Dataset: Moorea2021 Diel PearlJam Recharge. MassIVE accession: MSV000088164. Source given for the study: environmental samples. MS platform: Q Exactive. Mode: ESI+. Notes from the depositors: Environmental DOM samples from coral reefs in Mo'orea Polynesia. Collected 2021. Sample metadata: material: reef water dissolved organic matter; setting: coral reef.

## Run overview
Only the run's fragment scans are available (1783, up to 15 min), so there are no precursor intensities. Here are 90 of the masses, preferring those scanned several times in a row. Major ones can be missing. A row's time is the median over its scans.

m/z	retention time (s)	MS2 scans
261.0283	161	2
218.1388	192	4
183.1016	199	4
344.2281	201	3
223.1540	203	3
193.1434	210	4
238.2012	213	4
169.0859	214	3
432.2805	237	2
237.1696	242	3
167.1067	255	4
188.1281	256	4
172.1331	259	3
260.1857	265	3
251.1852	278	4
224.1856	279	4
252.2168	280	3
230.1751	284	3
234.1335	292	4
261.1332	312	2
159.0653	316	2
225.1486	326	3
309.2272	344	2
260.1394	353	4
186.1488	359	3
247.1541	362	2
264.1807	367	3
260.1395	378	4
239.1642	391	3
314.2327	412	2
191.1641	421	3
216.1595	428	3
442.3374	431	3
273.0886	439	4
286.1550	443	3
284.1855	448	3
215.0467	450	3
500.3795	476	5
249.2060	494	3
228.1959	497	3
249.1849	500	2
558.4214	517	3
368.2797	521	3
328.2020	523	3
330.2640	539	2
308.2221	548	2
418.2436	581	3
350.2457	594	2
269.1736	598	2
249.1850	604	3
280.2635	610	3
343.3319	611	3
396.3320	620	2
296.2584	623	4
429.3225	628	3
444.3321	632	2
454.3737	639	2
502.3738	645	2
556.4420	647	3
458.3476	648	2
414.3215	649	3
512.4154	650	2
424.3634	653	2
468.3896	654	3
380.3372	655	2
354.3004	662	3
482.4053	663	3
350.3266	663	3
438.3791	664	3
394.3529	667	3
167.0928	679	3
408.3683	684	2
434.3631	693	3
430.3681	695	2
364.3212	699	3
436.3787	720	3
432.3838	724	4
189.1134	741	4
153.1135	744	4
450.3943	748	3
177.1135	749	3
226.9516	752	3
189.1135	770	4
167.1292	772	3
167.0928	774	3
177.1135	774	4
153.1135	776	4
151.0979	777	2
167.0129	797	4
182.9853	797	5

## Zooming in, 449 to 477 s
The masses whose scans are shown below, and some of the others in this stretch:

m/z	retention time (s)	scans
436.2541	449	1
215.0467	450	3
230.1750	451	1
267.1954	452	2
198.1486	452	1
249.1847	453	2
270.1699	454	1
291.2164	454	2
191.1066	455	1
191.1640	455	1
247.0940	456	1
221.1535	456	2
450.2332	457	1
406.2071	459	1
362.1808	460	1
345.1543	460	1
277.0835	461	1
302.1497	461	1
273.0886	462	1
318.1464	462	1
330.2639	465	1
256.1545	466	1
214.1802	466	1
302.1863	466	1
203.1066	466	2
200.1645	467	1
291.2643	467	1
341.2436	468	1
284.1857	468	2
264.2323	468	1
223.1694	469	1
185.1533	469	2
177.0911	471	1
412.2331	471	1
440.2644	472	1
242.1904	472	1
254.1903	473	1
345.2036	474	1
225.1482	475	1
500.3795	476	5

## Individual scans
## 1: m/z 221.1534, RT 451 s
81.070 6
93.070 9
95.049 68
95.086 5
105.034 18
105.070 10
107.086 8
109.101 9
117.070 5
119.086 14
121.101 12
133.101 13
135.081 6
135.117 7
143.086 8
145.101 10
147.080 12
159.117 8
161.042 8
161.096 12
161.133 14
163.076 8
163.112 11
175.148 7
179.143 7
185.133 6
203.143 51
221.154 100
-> Ion formula C14H21O2+; adduct and structure open.
Fragment ions: 81.070 C6H9+ loss of C8H12O2; 93.070 C7H9+ loss of C7H12O2; 95.049 C6H7O+ loss of C8H14O; 95.086 C7H11+ loss of C7H10O2; 105.034 C7H5O+ loss of C7H16O; 105.070 C8H9+ loss of C6H12O2; 107.086 C8H11+ loss of C6H10O2; 109.101 C8H13+ loss of C6H8O2; 117.070 C9H9+ loss of C5H12O2; 119.086 C9H11+ loss of C5H10O2; 121.101 C9H13+ loss of C5H8O2; 133.101 C10H13+ loss of C4H8O2; 135.081 C9H11O+ loss of C5H10O; 135.117 C10H15+ loss of C4H6O2; 143.086 C11H11+; 145.101 C11H13+ loss of C3H8O2; 147.080 C10H11O+ loss of C4H10O; 159.117 C12H15+ loss of C2H6O2; 161.096 C11H13O+ loss of C3H8O; 161.133 C12H17+ loss of C2H4O2; 163.076 C10H11O2+ loss of C4H10; 163.112 C11H15O+ loss of C3H6O; 175.148 C13H19+ loss of CH2O2; 179.143 C12H19O+ loss of C2H2O; 185.133 C14H17+ loss of 2 H2O; 203.143 C14H19O+ loss of H2O; 221.154 C14H21O2+ precursor

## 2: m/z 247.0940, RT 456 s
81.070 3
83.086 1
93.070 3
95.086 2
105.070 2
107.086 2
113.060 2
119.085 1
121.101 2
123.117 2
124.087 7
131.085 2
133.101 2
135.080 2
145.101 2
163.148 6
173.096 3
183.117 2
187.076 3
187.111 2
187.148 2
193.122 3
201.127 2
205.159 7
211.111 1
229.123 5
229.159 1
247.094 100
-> C12H16NaO4+; most likely C12H16O4 as [M+Na]+. No structure assigned.
Fragment ions: 81.070 C6H9+ loss of C6H7NaO4; 83.086 C6H11+ loss of C6H5NaO4; 93.070 C7H9+ loss of C5H7NaO4; 95.086 C7H11+ loss of C5H5NaO4; 105.070 C8H9+ loss of C4H7NaO4; 107.086 C8H11+ loss of C4H5NaO4; 113.060 C6H9O2+ loss of C6H7NaO2; 119.085 C9H11+ loss of C3H5NaO4; 121.101 C9H13+ loss of C3H3NaO4; 123.117 C9H15+ loss of C3HNaO4; 131.085 C10H11+ loss of C2H5NaO4; 133.101 C10H13+ loss of C2H3NaO4; 135.080 C9H11O+ loss of C3H5NaO3; 145.101 C11H13+ loss of CH3NaO4; 173.096 C12H13O+; 187.076 C12H11O2+; 247.094 C12H16NaO4+ precursor

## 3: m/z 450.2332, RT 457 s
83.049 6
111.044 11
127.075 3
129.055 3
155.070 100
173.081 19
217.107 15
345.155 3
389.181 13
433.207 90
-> [M+NH4]+ of C20H32O10, probably 1,4,7,14,17,20-hexaoxacyclohexacosane-8,13,21,26-tetrone, O=C1CCCCC(=O)OCCOCCOC(=O)CCCCC(=O)OCCOCCO1.
Fragment ions: 83.049 C5H7O+; 111.044 C6H7O2+; 155.070 C8H11O3+; 173.081 C8H13O4+; 217.107 C10H17O5+; 389.181 C18H29O9+ loss of C2H7NO; 433.207 C20H33O10+ loss of NH3
Ranked candidates for C20H32O10 [M+NH4]+: 1,4,7,14,17,20-hexaoxacyclohexacosane-8,13,21,26-tetrone, O=C1CCCCC(=O)OCCOCCOC(=O)CCCCC(=O)OCCOCCO1 0.73; other 0.27

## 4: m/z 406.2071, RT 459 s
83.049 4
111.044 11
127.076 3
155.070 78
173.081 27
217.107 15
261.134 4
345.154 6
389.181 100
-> [M+NH4]+ of C18H28O9; best candidate, uncertain: 1,4,7,14,17-pentaoxacyclotricosane-8,13,18,23-tetrone, O=C1CCCCC(=O)OCCOC(=O)CCCCC(=O)OCCOCCO1. Class: Carboxylic acids and derivatives.
Fragment ions: 83.049 C5H7O+; 111.044 C6H7O2+; 155.070 C8H11O3+; 173.081 C8H13O4+; 217.107 C10H17O5+ loss of C8H15NO4; 345.154 C16H25O8+ loss of C2H7NO; 389.181 C18H29O9+ loss of NH3
Ranked candidates for C18H28O9 [M+NH4]+: 1,4,7,14,17-pentaoxacyclotricosane-8,13,18,23-tetrone, O=C1CCCCC(=O)OCCOC(=O)CCCCC(=O)OCCOCCO1 0.64; other 0.36

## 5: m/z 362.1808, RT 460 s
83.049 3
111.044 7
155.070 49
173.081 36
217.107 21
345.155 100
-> [M+NH4]+ of C16H24O8; best candidate, uncertain: 1,4,11,14-tetraoxacycloicosane-5,10,15,20-tetrone, O=C1CCCCC(=O)OCCOC(=O)CCCCC(=O)OCCO1. Class: Carboxylic acids and derivatives.
Fragment ions: 111.044 C6H7O2+; 155.070 C8H11O3+; 173.081 C8H13O4+ loss of C8H15NO4; 217.107 C10H17O5+ loss of C6H11NO3; 345.155 C16H25O8+ loss of NH3
Ranked candidates for C16H24O8 [M+NH4]+: 1,4,11,14-tetraoxacycloicosane-5,10,15,20-tetrone, O=C1CCCCC(=O)OCCOC(=O)CCCCC(=O)OCCO1 0.54; 1,6,11,16-tetraoxacycloicosane-2,5,12,15-tetrone, O=C1CCC(=O)OCCCCOC(=O)CCC(=O)OCCCCO1 0.03; other 0.43

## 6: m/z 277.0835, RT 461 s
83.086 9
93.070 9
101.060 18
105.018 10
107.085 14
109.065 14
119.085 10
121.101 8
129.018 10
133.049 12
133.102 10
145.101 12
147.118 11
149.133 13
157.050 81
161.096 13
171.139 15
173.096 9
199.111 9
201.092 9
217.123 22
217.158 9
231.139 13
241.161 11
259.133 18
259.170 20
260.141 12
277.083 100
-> Ion formula probably C13H18KO4+. This ion alone may not settle the call.
Fragment ions: 83.086 C6H11+ loss of C7H7KO4; 93.070 C7H9+ loss of C6H9KO4; 101.060 C5H9O2+ loss of C8H9KO2; 105.018 C3H5O4+ loss of C10H13K; 107.085 C8H11+ loss of C5H7KO4; 109.065 C7H9O+ loss of C6H9KO3; 119.085 C9H11+ loss of C4H7KO4; 121.101 C9H13+ loss of C4H5KO4; 129.018 C5H5O4+ loss of C8H13K; 133.049 C5H9O4+ loss of C8H9K; 133.102 C10H13+ loss of C3H5KO4; 145.101 C11H13+ loss of C2H5KO4; 147.118 C11H15+ loss of C2H3KO4; 149.133 C11H17+ loss of C2HKO4; 157.050 C7H9O4+ loss of C6H9K; 161.096 C11H13O+ loss of C2H5KO3; 173.096 C12H13O+; 201.092 C13H13O2+; 277.083 C13H18KO4+ precursor

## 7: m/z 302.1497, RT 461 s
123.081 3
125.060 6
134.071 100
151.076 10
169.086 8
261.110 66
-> C16H20N3O3+; most likely C16H19N3O3 as [M+H]+. No structure assigned.
Fragment ions: 125.060 C7H9O2+ loss of C9H11N3O; 134.071 C7H8N3+ loss of C9H12O3; 151.076 C9H11O2+ loss of C7H9N3O; 169.086 C9H13O3+ loss of C7H7N3; 261.110 C13H15N3O3+•

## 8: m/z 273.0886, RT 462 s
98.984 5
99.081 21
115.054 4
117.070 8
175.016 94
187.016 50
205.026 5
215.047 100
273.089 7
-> Ion formula probably C12H18O5P+.
Fragment ions: 98.984 H4O4P+ loss of C12H14O; 99.081 C6H11O+ loss of C6H7O4P; 117.070 C9H9+ loss of C3H9O5P; 175.016 C6H8O4P+ loss of C6H10O; 187.016 C7H8O4P+ loss of C5H10O; 205.026 C7H10O5P+ loss of C5H8; 215.047 C9H12O4P+ loss of C3H6O; 273.089 C12H18O5P+ precursor

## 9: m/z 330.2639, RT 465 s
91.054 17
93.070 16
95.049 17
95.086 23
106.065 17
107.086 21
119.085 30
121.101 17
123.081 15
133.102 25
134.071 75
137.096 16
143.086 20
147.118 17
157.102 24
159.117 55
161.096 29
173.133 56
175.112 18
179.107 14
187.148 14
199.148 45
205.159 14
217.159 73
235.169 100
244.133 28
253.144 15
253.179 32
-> C18H36NO4+; most likely C18H32O4 as [M+NH4]+. No structure assigned.
Fragment ions: 91.054 C7H7+; 93.070 C7H9+; 95.049 C6H7O+; 95.086 C7H11+; 107.086 C8H11+; 119.085 C9H11+; 121.101 C9H13+; 123.081 C8H11O+; 133.102 C10H13+; 137.096 C9H13O+; 143.086 C11H11+; 147.118 C11H15+; 157.102 C12H13+; 159.117 C12H15+; 161.096 C11H13O+; 173.133 C13H17+; 175.112 C12H15O+; 179.107 C11H15O2+; 199.148 C15H19+; 217.159 C15H21O+; 235.169 C15H23O2+; 253.179 C15H25O3+

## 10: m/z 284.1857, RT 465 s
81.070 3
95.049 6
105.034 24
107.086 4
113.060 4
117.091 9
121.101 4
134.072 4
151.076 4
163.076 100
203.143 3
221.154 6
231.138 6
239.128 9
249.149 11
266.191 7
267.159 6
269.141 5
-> C15H26NO4+; most likely C15H22O4 as [M+NH4]+. No structure assigned. Some main peaks are unassigned, so the spectrum may be mixed.

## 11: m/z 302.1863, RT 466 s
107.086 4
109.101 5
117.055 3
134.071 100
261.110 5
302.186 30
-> C17H24N3O2+; most likely C17H23N3O2 as [M+H]+. No structure assigned.
Fragment ions: 107.086 C8H11+ loss of C9H13N3O2; 109.101 C8H13+ loss of C9H11N3O2; 134.071 C7H8N3+ loss of C10H16O2; 302.186 C17H24N3O2+ precursor

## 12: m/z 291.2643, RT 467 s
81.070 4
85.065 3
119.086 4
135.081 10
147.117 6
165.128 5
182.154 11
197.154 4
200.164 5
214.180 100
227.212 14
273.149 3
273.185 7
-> Ranked ion formulas (unconfirmed): C15H35N2O3+, score 0.23.

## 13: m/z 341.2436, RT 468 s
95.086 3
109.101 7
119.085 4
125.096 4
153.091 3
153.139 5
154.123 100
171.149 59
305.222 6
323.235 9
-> C18H33N2O4+; most likely C18H32N2O4 as [M+H]+. No structure assigned.
Fragment ions: 109.101 C8H13+; 153.139 C9H17N2+ loss of C9H16O4; 154.123 C9H16NO+ loss of C9H17NO3; 171.149 C9H19N2O+ loss of C9H14O3; 305.222 C18H29N2O2+ loss of 2 H2O

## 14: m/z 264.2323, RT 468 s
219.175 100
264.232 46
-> Ion formula C17H30NO+; adduct and structure open.
Fragment ions: 219.175 C15H23O+ loss of C2H7N; 264.232 C17H30NO+ precursor

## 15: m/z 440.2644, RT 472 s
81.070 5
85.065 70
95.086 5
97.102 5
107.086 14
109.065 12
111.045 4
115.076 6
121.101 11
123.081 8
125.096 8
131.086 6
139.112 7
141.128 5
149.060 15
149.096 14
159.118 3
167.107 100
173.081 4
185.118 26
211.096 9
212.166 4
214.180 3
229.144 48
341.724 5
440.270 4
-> C23H38NO7+; most likely C23H34O7 as [M+NH4]+. No structure assigned.
Fragment ions: 81.070 C6H9+; 85.065 C5H9O+; 95.086 C7H11+; 97.102 C7H13+; 107.086 C8H11+; 109.065 C7H9O+; 115.076 C6H11O2+; 121.101 C9H13+; 123.081 C8H11O+; 125.096 C8H13O+; 131.086 C10H11+; 139.112 C9H15O+; 141.128 C9H17O+; 149.060 C9H9O2+; 149.096 C10H13O+; 167.107 C10H15O2+; 185.118 C10H17O3+; 211.096 C11H15O4+; 212.166 C12H22NO2+; 229.144 C12H21O4+; 440.270 C23H38NO7+ precursor

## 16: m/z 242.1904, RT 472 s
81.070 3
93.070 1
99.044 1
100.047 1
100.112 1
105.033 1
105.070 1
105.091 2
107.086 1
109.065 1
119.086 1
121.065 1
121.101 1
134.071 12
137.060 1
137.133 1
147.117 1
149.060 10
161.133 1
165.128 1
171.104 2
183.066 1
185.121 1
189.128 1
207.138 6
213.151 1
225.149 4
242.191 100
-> By mass alone: 161.133 C12H17+, 147.117 C11H15+, 137.133 C10H17+, 121.101 C9H13+, 119.086 C9H11+, 107.086 C8H11+, 105.070 C8H9+, 93.070 C7H9+, 81.070 C6H9+.

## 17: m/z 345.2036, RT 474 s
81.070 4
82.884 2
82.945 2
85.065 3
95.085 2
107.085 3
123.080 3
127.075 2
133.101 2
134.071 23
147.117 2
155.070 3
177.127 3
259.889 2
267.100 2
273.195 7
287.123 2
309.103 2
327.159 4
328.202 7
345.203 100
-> Ion formula probably C19H30NaO4+. This ion alone may not settle the call.
Fragment ions: 81.070 C6H9+; 85.065 C5H9O+; 95.085 C7H11+; 107.085 C8H11+; 123.080 C8H11O+; 127.075 C7H11O2+; 133.101 C10H13+; 147.117 C11H15+ loss of C8H15NaO4; 155.070 C8H11O3+ loss of C11H19NaO; 177.127 C12H17O+ loss of C7H13NaO3; 328.202 C19H29NaO3+•; 345.203 C19H30NaO4+ precursor

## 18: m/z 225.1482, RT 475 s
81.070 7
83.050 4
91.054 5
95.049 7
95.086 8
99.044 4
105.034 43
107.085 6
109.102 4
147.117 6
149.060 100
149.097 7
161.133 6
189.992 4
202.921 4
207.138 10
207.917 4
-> C13H21O3+; most likely C13H20O3 as [M+H]+. No structure assigned. Some main peaks are unassigned, so the spectrum may be mixed.

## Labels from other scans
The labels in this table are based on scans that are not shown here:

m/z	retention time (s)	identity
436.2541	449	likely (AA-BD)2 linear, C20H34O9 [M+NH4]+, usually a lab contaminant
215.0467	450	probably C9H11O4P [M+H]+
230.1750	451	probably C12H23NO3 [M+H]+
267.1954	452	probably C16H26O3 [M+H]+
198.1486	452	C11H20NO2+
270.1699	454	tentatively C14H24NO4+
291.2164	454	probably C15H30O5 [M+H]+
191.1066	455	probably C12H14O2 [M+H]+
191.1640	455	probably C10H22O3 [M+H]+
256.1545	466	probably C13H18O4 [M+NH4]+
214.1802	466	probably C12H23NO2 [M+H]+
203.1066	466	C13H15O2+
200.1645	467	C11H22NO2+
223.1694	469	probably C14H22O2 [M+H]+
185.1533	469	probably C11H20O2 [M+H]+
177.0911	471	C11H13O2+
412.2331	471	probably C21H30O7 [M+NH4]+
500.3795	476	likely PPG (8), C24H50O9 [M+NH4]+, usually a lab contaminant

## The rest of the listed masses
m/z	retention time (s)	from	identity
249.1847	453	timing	probably [M+H-H2O]+ of the molecule that gives 267.1954 (C16H26O3)
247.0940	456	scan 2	probably C12H16O4 [M+Na]+
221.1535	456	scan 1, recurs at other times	C14H21O2+ (perhaps background, or a peak's tail)
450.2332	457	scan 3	likely 1,4,7,14,17,20-hexaoxacyclohexacosane-8,13,21,26-tetrone, C20H32O10 [M+NH4]+, usually a lab contaminant
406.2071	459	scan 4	tentatively 1,4,7,14,17-pentaoxacyclotricosane-8,13,18,23-tetrone, C18H28O9 [M+NH4]+, usually a lab contaminant
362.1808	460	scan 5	tentatively 1,4,11,14-tetraoxacycloicosane-5,10,15,20-tetrone, C16H24O8 [M+NH4]+, usually a lab contaminant
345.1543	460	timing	probably [M+H]+ of the molecule that gives 362.1808 (C16H24O8), usually a lab contaminant
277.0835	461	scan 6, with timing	probably [M+K]+ of the molecule that gives 256.1545 (C13H18O4)
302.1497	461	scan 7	probably C16H19N3O3 [M+H]+
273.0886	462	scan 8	tentatively C12H18O5P+
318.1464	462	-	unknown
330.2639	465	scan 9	probably C18H32O4 [M+NH4]+
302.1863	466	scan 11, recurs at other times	probably C17H23N3O2 [M+H]+ (perhaps background, or a peak's tail)
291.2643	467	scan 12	unknown
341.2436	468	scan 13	probably C18H32N2O4 [M+H]+
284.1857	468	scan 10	probably C15H22O4 [M+NH4]+ (the spectrum may be mixed)
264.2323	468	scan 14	C17H30NO+
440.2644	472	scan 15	probably C23H34O7 [M+NH4]+
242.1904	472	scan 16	unknown
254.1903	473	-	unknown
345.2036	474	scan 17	tentatively C19H30NaO4+
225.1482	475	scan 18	probably C13H20O3 [M+H]+ (the spectrum may be mixed)

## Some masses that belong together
- At 452 s, 2 masses probably come from one molecule, C16H26O3: 267.1954 [M+H]+ and 249.1847 [M+H-H2O]+.
- At 460 s, 2 masses probably come from one molecule, tentatively 1,4,11,14-tetraoxacycloicosane-5,10,15,20-tetrone (C16H24O8), usually a lab contaminant: 362.1808 [M+NH4]+ and 345.1543 [M+H]+.
- At 466 s, 2 masses probably come from one molecule, C13H18O4: 256.1545 [M+NH4]+ and 277.0835 [M+K]+.